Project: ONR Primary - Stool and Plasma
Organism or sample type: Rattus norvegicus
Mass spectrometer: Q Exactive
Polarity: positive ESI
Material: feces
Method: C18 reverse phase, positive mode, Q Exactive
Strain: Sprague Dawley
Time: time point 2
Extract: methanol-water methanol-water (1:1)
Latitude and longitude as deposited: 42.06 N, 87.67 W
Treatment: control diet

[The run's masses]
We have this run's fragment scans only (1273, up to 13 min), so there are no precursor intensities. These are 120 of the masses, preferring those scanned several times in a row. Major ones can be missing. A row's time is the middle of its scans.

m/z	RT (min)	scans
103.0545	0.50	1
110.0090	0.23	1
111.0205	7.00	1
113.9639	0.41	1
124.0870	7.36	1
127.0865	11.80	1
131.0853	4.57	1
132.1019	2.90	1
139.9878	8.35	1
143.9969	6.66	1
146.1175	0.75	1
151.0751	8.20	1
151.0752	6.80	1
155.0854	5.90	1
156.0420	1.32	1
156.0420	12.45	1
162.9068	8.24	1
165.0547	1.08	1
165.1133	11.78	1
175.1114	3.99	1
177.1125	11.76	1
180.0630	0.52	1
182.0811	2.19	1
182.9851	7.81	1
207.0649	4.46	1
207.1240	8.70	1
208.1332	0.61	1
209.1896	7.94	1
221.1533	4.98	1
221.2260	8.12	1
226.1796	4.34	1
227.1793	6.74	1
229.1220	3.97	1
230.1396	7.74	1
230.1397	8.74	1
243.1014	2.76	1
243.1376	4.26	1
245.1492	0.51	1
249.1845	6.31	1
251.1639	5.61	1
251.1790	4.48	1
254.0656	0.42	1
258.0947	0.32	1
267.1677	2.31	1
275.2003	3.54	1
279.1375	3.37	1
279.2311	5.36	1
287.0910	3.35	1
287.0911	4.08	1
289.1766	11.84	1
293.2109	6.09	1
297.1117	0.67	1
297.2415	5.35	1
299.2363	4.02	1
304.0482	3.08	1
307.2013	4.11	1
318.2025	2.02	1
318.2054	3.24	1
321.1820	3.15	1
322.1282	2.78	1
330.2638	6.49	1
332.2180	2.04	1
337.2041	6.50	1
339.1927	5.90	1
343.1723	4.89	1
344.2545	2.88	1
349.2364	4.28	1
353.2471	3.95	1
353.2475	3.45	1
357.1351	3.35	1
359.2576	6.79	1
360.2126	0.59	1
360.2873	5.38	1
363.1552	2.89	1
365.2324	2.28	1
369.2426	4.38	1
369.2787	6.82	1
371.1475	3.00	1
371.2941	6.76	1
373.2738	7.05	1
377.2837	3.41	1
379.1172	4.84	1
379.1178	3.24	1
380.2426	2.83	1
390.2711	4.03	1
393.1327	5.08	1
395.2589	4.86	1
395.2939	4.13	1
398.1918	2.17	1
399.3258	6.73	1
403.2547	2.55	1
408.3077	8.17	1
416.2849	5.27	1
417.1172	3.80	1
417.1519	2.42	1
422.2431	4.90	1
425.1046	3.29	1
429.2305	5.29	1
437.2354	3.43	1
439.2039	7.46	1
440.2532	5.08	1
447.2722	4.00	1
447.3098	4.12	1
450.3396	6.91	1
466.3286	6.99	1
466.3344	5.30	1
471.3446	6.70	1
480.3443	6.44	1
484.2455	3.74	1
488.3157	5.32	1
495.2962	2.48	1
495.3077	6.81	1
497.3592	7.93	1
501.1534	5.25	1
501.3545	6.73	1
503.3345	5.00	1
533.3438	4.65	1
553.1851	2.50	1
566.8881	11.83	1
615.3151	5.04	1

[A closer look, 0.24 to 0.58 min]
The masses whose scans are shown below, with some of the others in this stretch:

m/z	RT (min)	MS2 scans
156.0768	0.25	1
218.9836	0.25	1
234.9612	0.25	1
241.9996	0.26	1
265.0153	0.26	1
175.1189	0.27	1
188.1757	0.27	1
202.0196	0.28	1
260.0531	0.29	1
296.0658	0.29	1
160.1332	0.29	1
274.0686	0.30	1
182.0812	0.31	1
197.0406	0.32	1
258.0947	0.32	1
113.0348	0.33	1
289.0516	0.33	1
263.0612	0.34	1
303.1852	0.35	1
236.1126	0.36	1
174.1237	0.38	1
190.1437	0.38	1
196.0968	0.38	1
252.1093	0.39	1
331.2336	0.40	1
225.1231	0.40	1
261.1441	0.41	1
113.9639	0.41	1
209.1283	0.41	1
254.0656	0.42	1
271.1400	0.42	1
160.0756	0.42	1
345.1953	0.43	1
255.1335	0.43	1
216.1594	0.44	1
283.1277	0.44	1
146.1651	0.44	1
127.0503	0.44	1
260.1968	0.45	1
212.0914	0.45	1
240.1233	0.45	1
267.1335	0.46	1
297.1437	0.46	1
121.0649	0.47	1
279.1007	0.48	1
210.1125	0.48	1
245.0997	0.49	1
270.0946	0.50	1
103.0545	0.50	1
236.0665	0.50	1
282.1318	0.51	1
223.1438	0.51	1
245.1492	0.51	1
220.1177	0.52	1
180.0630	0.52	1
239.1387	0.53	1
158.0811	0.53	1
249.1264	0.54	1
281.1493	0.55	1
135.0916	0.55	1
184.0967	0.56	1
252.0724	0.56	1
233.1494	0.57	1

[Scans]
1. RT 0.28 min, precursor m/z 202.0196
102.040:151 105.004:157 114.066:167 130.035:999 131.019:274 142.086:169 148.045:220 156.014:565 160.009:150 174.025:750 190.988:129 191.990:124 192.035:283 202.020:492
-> Neutral losses: CO to 174.025, C2H2O to 160.009, CH2O2 to 156.014.

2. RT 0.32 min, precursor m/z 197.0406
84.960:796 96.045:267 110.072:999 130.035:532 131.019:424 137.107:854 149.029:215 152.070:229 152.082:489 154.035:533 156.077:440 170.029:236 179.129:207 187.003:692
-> Neutral losses: HCN to 170.029, HNCO to 154.035.

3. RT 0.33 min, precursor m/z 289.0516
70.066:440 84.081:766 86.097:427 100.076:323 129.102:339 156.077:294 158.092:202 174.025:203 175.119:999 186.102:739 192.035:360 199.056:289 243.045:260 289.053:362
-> Low-mass fragments fit 86.097 C5H12N+, 84.081 C5H10N+, 70.066 C4H8N+.

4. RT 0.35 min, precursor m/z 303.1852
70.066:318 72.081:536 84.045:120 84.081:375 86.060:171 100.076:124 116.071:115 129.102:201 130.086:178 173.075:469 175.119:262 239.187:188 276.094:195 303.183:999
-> Low-mass fragments fit 130.086 C6H12NO2+, 129.102 C6H13N2O+, 116.071 C5H10NO2+, 100.076 C5H10NO+, 86.060 C4H8NO+, 84.081 C5H10N+, 84.045 C4H6NO+.

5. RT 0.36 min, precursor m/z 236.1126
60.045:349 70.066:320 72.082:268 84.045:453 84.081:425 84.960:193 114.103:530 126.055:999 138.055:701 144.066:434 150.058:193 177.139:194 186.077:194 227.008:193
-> Tentatively Methyl 2-acetamido-2-deoxy-glucopyranoside, COC1OC(CO)C(O)C(O)C1NC(C)=O or a related isomer (C9H17NO6, [M+H]+). (p = 0.69).
Structure candidates for C9H17NO6 [M+H]+, most likely first:
Methyl 2-acetamido-2-deoxy-glucopyranoside, COC1OC(CO)C(O)C(O)C1NC(C)=O 0.21
COC1C(O)C(CO)OC(O)C1NC(C)=O 0.04
not listed 0.75
Fragment ions:
m/z 186.077 C8H12NO4+
m/z 144.066 C6H10NO3+ loss of C3H8O3
m/z 138.055 C7H8NO2+
m/z 126.055 C6H8NO2+
m/z 84.081 C5H10N+
m/z 84.045 C4H6NO+
m/z 72.082 C4H10N+
m/z 70.066 C4H8N+
m/z 60.045 C2H6NO+

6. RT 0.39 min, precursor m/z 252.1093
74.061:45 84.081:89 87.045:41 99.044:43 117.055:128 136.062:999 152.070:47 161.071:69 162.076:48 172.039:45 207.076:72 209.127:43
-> Tentatively Deoxyadenosine, Nc1ncnc2c1ncn2C1CC(O)C(CO)O1 (C10H13N5O3, [M+H]+). (p = 0.51).
Structure candidates for C10H13N5O3 [M+H]+, most likely first:
Deoxyadenosine, Nc1ncnc2c1ncn2C1CC(O)C(CO)O1 0.51
5'-deoxyadenosine, CC1OC(n2cnc3c(N)ncnc32)C(O)C1O 0.05
not listed 0.44
Fragment ions:
m/z 161.071 C9H9N2O+ loss of CH5N3O2
m/z 152.070 C8H10NO2+
m/z 136.062 C5H6N5+
m/z 117.055 C5H9O3+
m/z 99.044 C5H7O2+
m/z 87.045 C4H7O2+
m/z 84.081 C5H10N+
m/z 74.061 C3H8NO+

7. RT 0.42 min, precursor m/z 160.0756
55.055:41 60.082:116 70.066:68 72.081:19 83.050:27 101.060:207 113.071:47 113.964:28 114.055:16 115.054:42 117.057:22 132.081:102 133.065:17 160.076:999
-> Likely formula C10H9NO ([M+H]+, ion C10H10NO+).

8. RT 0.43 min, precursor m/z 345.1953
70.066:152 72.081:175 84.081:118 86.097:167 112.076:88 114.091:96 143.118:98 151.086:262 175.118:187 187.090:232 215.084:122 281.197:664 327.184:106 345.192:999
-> Ranked ion formulas (unconfirmed): C15H29N4O3S+, score 0.81. Top candidate: [M+H]+ of C15H28N4O3S. Assuming C15H29N4O3S+: fragment formulas: 281.197 C14H25N4O2+, 215.084 C9H15N2O2S+, 187.090 C8H15N2OS+, 175.118 C6H15N4O2+, 151.086 C8H11N2O+, 143.118 C7H15N2O+, 114.091 C6H12NO+, 112.076 C6H10NO+, 86.097 C5H12N+, 84.081 C5H10N+, 72.081 C4H10N+, 70.066 C4H8N+.

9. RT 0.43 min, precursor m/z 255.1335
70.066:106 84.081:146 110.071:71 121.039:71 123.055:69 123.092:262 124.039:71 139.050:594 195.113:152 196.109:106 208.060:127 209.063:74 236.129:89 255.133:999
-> Ranked ion formulas (unconfirmed): C12H19N2O4+, score 0.88. Top candidate: [M+H]+ of C12H18N2O4. Assuming C12H19N2O4+: fragment formulas: 195.113 C10H15N2O2+, 139.050 C6H7N2O2+, 124.039 C6H6NO2+, 123.092 C7H11N2+, 123.055 C6H7N2O+, 121.039 C6H5N2O+, 84.081 C5H10N+, 70.066 C4H8N+. Neutral losses: C2H4O2 to 195.113, C5H8O4 to 123.092.

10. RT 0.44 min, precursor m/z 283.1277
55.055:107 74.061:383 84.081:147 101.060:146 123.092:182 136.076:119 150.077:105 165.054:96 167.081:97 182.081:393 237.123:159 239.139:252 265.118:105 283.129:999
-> Likely Thr-Tyr, CC(O)C(N)C(=O)NC(Cc1ccc(O)cc1)C(=O)O or a close isomer (C13H18N2O5, [M+H]+). (p = 0.74).
Fragment ions:
m/z 283.129 C13H19N2O5+ precursor
m/z 265.118 C13H17N2O4+ loss of H2O
m/z 239.139 C12H19N2O3+ loss of CO2
m/z 237.123 C12H17N2O3+ loss of CH2O2
m/z 182.081 C9H12NO3+
m/z 167.081 C8H11N2O2+
m/z 165.054 C9H9O3+
m/z 136.076 C8H10NO+
m/z 123.092 C7H11N2+
m/z 101.060 C5H9O2+
m/z 84.081 C5H10N+
m/z 74.061 C3H8NO+
m/z 55.055 C4H7+

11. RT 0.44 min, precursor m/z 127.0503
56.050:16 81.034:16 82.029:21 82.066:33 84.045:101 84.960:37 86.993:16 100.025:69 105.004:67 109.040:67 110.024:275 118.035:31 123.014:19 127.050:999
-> Tentatively Thymine, Cc1cnc(O)nc1O (C5H6N2O2, [M+H]+). (p = 0.59).
Structure candidates for C5H6N2O2 [M+H]+, most likely first:
Thymine, Cc1cnc(O)nc1O 0.59
5-methyl-1,2-dihydropyridazine-3,4-dione, Cc1c[nH][nH]c(=O)c1=O 0.11
6-hydroxy-5-methyl-1H-pyrazin-2-one, Cc1ncc(=O)[nH]c1O 0.03
not listed 0.27
Fragment ions:
m/z 127.050 C5H7N2O2+ precursor
m/z 110.024 C5H4NO2+ loss of NH3
m/z 109.040 C5H5N2O+ loss of H2O
m/z 84.045 C4H6NO+ loss of HNCO
m/z 82.029 C4H4NO+ loss of CH3NO
m/z 56.050 C3H6N+ loss of C2HNO2

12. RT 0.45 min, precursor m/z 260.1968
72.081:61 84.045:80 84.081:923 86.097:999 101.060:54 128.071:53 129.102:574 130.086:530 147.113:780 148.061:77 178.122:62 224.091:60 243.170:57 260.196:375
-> Likely formula C12H25N3O3 ([M+H]+, ion C12H26N3O3+). (p = 0.97).
Structure candidates for C12H25N3O3 [M+H]+, most likely first:
isoleucyl-lysine, CCC(C)C(N)C(=O)NC(CCCCN)C(=O)O 0.20
leucyllysine, CC(C)CC(N)C(=O)NC(CCCCN)C(=O)O 0.12
not listed 0.68
Fragment ions:
m/z 260.196 C12H26N3O3+ precursor
m/z 243.170 C12H23N2O3+ loss of NH3
m/z 178.122 C11H16NO+
m/z 147.113 C6H15N2O2+
m/z 130.086 C6H12NO2+
m/z 129.102 C6H13N2O+
m/z 128.071 C6H10NO2+
m/z 101.060 C5H9O2+
m/z 86.097 C5H12N+
m/z 84.081 C5H10N+
m/z 84.045 C4H6NO+
m/z 72.081 C4H10N+

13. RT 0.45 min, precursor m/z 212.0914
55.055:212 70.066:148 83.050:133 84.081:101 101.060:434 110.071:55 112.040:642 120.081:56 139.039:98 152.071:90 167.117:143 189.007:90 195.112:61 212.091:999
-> Likely formula C10H13NO4 ([M+H]+, ion C10H14NO4+). (p = 0.80).
Fragment ions:
m/z 212.091 C10H14NO4+ precursor
m/z 152.071 C8H10NO2+ loss of C2H4O2
m/z 139.039 C7H7O3+ loss of C3H7NO
m/z 120.081 C8H10N+ loss of C2H4O4
m/z 112.040 C5H6NO2+
m/z 101.060 C5H9O2+
m/z 84.081 C5H10N+
m/z 83.050 C5H7O+
m/z 70.066 C4H8N+
m/z 55.055 C4H7+

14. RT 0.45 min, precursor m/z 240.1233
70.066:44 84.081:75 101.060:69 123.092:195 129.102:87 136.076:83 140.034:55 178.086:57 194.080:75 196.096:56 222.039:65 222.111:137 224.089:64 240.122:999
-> The ion is C12H18NO4+. A better scan would help confirm this.

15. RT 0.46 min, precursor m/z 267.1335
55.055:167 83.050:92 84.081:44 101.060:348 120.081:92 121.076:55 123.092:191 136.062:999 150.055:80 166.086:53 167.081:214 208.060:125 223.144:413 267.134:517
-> Tentative composition C13H19N2O4+. A better scan would help confirm this. (p = 0.81).
Fragment ions:
m/z 267.134 C13H19N2O4+ precursor
m/z 223.144 C12H19N2O2+ loss of CO2
m/z 208.060 C10H10NO4+ loss of C3H9N
m/z 167.081 C8H11N2O2+
m/z 166.086 C9H12NO2+
m/z 150.055 C8H8NO2+
m/z 123.092 C7H11N2+
m/z 121.076 C7H9N2+
m/z 120.081 C8H10N+
m/z 101.060 C5H9O2+
m/z 84.081 C5H10N+
m/z 83.050 C5H7O+
m/z 55.055 C4H7+

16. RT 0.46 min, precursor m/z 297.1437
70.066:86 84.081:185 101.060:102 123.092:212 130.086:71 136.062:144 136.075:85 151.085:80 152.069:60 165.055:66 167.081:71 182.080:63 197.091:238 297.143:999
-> Likely formula C14H20N2O5 ([M+H]+, ion C14H21N2O5+). (p = 0.75). Likely class: Carboxylic acids and derivatives. A better scan would help confirm this.
Structure candidates for C14H20N2O5 [M+H]+, most likely first:
CC(=O)NC(CCCCn1cc(O)c(=O)cc1C)C(=O)O (in silico) 0.07
CC(=O)NC(CCCCn1ccc(=O)c(O)c1C)C(=O)O (in silico) 0.03
not listed 0.90
Fragment ions:
m/z 297.143 C14H21N2O5+ precursor
m/z 182.080 C9H12NO3+
m/z 167.081 C8H11N2O2+
m/z 165.055 C9H9O3+
m/z 136.075 C8H10NO+
m/z 130.086 C6H12NO2+
m/z 123.092 C7H11N2+
m/z 101.060 C5H9O2+
m/z 84.081 C5H10N+
m/z 70.066 C4H8N+

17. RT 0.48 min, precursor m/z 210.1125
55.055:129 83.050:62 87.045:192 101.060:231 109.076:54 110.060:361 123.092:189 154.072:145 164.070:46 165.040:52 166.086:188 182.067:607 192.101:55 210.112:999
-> Likely formula C11H15NO3 ([M+H]+, ion C11H16NO3+). (p = 0.81).
Fragment ions:
m/z 210.112 C11H16NO3+ precursor
m/z 192.101 C11H14NO2+ loss of H2O
m/z 166.086 C9H12NO2+ loss of C2H4O
m/z 164.070 C9H10NO2+ loss of C2H6O
m/z 110.060 C6H8NO+
m/z 101.060 C5H9O2+
m/z 87.045 C4H7O2+
m/z 83.050 C5H7O+
m/z 55.055 C4H7+

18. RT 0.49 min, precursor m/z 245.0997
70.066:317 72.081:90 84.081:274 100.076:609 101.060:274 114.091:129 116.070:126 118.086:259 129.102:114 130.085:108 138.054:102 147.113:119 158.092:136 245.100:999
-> Low-mass fragments fit 116.070 C5H10NO2+, 114.091 C6H12NO+, 101.060 C5H9O2+, 100.076 C5H10NO+, 84.081 C5H10N+, 72.081 C4H10N+.

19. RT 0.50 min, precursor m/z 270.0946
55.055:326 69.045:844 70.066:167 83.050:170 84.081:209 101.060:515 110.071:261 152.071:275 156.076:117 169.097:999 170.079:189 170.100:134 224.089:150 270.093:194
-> Tentative composition C10H17NNaO6+. This ion alone may not settle the call.

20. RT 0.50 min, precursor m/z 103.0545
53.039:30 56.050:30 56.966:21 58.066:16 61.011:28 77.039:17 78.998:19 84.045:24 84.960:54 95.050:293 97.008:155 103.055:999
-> Tentative composition C8H7+. This ion alone may not settle the call.

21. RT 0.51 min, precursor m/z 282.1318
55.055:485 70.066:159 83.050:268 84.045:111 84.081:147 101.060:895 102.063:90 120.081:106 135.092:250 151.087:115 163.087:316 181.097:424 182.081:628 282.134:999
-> Likely formula C14H19NO5 ([M+H]+, ion C14H20NO5+). (p = 0.71).
Fragment ions:
m/z 282.134 C14H20NO5+ precursor
m/z 182.081 C9H12NO3+
m/z 120.081 C8H10N+
m/z 101.060 C5H9O2+
m/z 84.081 C5H10N+
m/z 84.045 C4H6NO+
m/z 83.050 C5H7O+
m/z 70.066 C4H8N+
m/z 55.055 C4H7+

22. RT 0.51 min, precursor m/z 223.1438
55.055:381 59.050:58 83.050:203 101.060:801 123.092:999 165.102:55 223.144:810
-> Tentative composition C12H19N2O2+. (p = 0.84).
Fragment ions:
m/z 223.144 C12H19N2O2+ precursor
m/z 165.102 C9H13N2O+ loss of C3H6O
m/z 123.092 C7H11N2+
m/z 101.060 C5H9O2+
m/z 83.050 C5H7O+
m/z 59.050 C3H7O+
m/z 55.055 C4H7+

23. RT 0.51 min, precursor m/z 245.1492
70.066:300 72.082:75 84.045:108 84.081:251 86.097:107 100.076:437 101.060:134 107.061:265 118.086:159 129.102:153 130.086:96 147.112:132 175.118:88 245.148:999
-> Ranked ion formulas (unconfirmed): C11H21N2O4+, score 0.47. Low-mass fragments fit 130.086 C6H12NO2+, 129.102 C6H13N2O+, 118.086 C5H12NO2+, 101.060 C5H9O2+, 100.076 C5H10NO+, 86.097 C5H12N+, 84.081 C5H10N+, 84.045 C4H6NO+, 70.066 C4H8N+.

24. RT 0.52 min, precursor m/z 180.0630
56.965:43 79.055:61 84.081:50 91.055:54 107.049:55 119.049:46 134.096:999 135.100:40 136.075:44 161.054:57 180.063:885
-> The ion is C7H11NNaO3+. This ion alone may not settle the call.

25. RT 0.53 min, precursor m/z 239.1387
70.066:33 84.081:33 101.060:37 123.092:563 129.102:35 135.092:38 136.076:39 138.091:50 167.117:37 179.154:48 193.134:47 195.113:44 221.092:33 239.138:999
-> Tentative composition C12H19N2O3+. (p = 0.70).
Fragment ions:
m/z 239.138 C12H19N2O3+ precursor
m/z 195.113 C10H15N2O2+ loss of C2H4O
m/z 193.134 C11H17N2O+ loss of CH2O2
m/z 167.117 C9H15N2O+ loss of C3H4O2
m/z 138.091 C8H12NO+
m/z 136.076 C8H10NO+
m/z 135.092 C8H11N2+
m/z 129.102 C6H13N2O+
m/z 123.092 C7H11N2+
m/z 101.060 C5H9O2+
m/z 84.081 C5H10N+
m/z 70.066 C4H8N+

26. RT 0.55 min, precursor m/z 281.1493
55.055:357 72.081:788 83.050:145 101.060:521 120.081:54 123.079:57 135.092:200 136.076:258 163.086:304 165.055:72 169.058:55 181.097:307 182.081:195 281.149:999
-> The ion is C14H21N2O4+. (p = 0.96). Likely class: Carboxylic acids and derivatives. A better scan would help confirm this.
Fragment ions:
m/z 281.149 C14H21N2O4+ precursor
m/z 182.081 C9H12NO3+ loss of C5H9NO
m/z 181.097 C9H13N2O2+
m/z 165.055 C9H9O3+
m/z 163.086 C9H11N2O+
m/z 136.076 C8H10NO+
m/z 135.092 C8H11N2+
m/z 120.081 C8H10N+
m/z 101.060 C5H9O2+
m/z 83.050 C5H7O+
m/z 72.081 C4H10N+
m/z 55.055 C4H7+

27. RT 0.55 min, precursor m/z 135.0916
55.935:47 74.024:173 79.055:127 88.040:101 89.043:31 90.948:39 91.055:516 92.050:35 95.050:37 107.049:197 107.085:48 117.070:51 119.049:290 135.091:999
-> The ion is C8H11N2+.

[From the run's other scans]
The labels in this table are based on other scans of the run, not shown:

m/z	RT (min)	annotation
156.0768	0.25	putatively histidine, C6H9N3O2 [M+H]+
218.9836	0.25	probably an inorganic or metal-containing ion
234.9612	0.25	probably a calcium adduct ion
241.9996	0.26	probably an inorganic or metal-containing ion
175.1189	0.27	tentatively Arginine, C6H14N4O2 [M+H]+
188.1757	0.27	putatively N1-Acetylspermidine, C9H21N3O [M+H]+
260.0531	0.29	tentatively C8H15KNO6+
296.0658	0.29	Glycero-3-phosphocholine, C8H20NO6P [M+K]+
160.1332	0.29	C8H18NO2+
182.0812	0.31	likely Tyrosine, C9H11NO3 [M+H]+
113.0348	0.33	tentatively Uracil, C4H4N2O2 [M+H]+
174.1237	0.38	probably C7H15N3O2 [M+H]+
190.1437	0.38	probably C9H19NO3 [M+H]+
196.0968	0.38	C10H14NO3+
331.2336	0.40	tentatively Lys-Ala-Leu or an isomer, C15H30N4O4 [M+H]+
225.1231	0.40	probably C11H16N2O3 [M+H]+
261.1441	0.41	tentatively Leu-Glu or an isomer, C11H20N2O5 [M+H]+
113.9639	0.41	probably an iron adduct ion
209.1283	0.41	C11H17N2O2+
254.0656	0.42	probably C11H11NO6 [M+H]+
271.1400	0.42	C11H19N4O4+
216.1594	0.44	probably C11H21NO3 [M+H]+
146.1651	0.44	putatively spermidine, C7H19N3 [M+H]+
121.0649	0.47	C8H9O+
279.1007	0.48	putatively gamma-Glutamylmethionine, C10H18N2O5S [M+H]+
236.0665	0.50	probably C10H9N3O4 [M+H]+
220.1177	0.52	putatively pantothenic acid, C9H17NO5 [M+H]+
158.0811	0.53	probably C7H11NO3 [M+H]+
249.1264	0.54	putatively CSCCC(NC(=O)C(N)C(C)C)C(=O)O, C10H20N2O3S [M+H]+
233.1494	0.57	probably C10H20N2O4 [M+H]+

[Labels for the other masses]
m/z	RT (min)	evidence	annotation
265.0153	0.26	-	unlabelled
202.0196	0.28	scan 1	unlabelled
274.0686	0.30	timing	probably [M+K]+ of the molecule that gives 236.1126 (tentatively Methyl 2-acetamido-2-deoxy-glucopyranoside or an isomer)
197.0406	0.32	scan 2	unlabelled
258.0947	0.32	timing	probably [M+Na]+ of the molecule that gives 236.1126 (tentatively Methyl 2-acetamido-2-deoxy-glucopyranoside or an isomer)
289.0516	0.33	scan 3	unlabelled
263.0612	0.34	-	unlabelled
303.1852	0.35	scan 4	unlabelled
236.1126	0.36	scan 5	tentatively Methyl 2-acetamido-2-deoxy-glucopyranoside or an isomer, C9H17NO6 [M+H]+
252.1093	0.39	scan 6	tentatively Deoxyadenosine, C10H13N5O3 [M+H]+
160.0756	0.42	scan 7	probably C10H9NO [M+H]+
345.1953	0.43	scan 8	unlabelled
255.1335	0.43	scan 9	unlabelled
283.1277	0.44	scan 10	likely Thr-Tyr or an isomer, C13H18N2O5 [M+H]+
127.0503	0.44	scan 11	tentatively Thymine, C5H6N2O2 [M+H]+
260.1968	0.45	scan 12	probably C12H25N3O3 [M+H]+
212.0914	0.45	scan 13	probably C10H13NO4 [M+H]+
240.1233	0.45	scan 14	probably C12H18NO4+
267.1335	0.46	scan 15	tentatively C13H19N2O4+
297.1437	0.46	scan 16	probably C14H20N2O5 [M+H]+
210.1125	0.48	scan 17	probably C11H15NO3 [M+H]+
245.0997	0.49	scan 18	unlabelled
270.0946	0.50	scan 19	tentatively C10H17NNaO6+
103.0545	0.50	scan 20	tentatively C8H7+
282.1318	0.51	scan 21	probably C14H19NO5 [M+H]+
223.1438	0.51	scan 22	tentatively C12H19N2O2+
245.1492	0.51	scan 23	unlabelled
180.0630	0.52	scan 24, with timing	probably [M+Na]+ of the molecule that gives 158.0811 (C7H11NO3)
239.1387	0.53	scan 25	tentatively C12H19N2O3+
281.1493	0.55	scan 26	probably C14H21N2O4+
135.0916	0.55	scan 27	probably C8H11N2+
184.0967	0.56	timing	probably [M+H-2H2O]+ of the molecule that gives 220.1177 (putatively pantothenic acid)
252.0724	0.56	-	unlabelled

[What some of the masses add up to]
- At 0.36 min, 3 masses probably come from one molecule, tentatively Methyl 2-acetamido-2-deoxy-glucopyranoside or an isomer (C9H17NO6): 236.1126 [M+H]+, 258.0947 [M+Na]+ and 274.0686 [M+K]+.
- At 0.52 min, 2 masses probably come from one molecule, putatively pantothenic acid (C9H17NO5): 220.1177 [M+H]+ and 184.0967 [M+H-2H2O]+.
- At 0.53 min, 2 masses probably come from one molecule, C7H11NO3: 158.0811 [M+H]+ and 180.0630 [M+Na]+.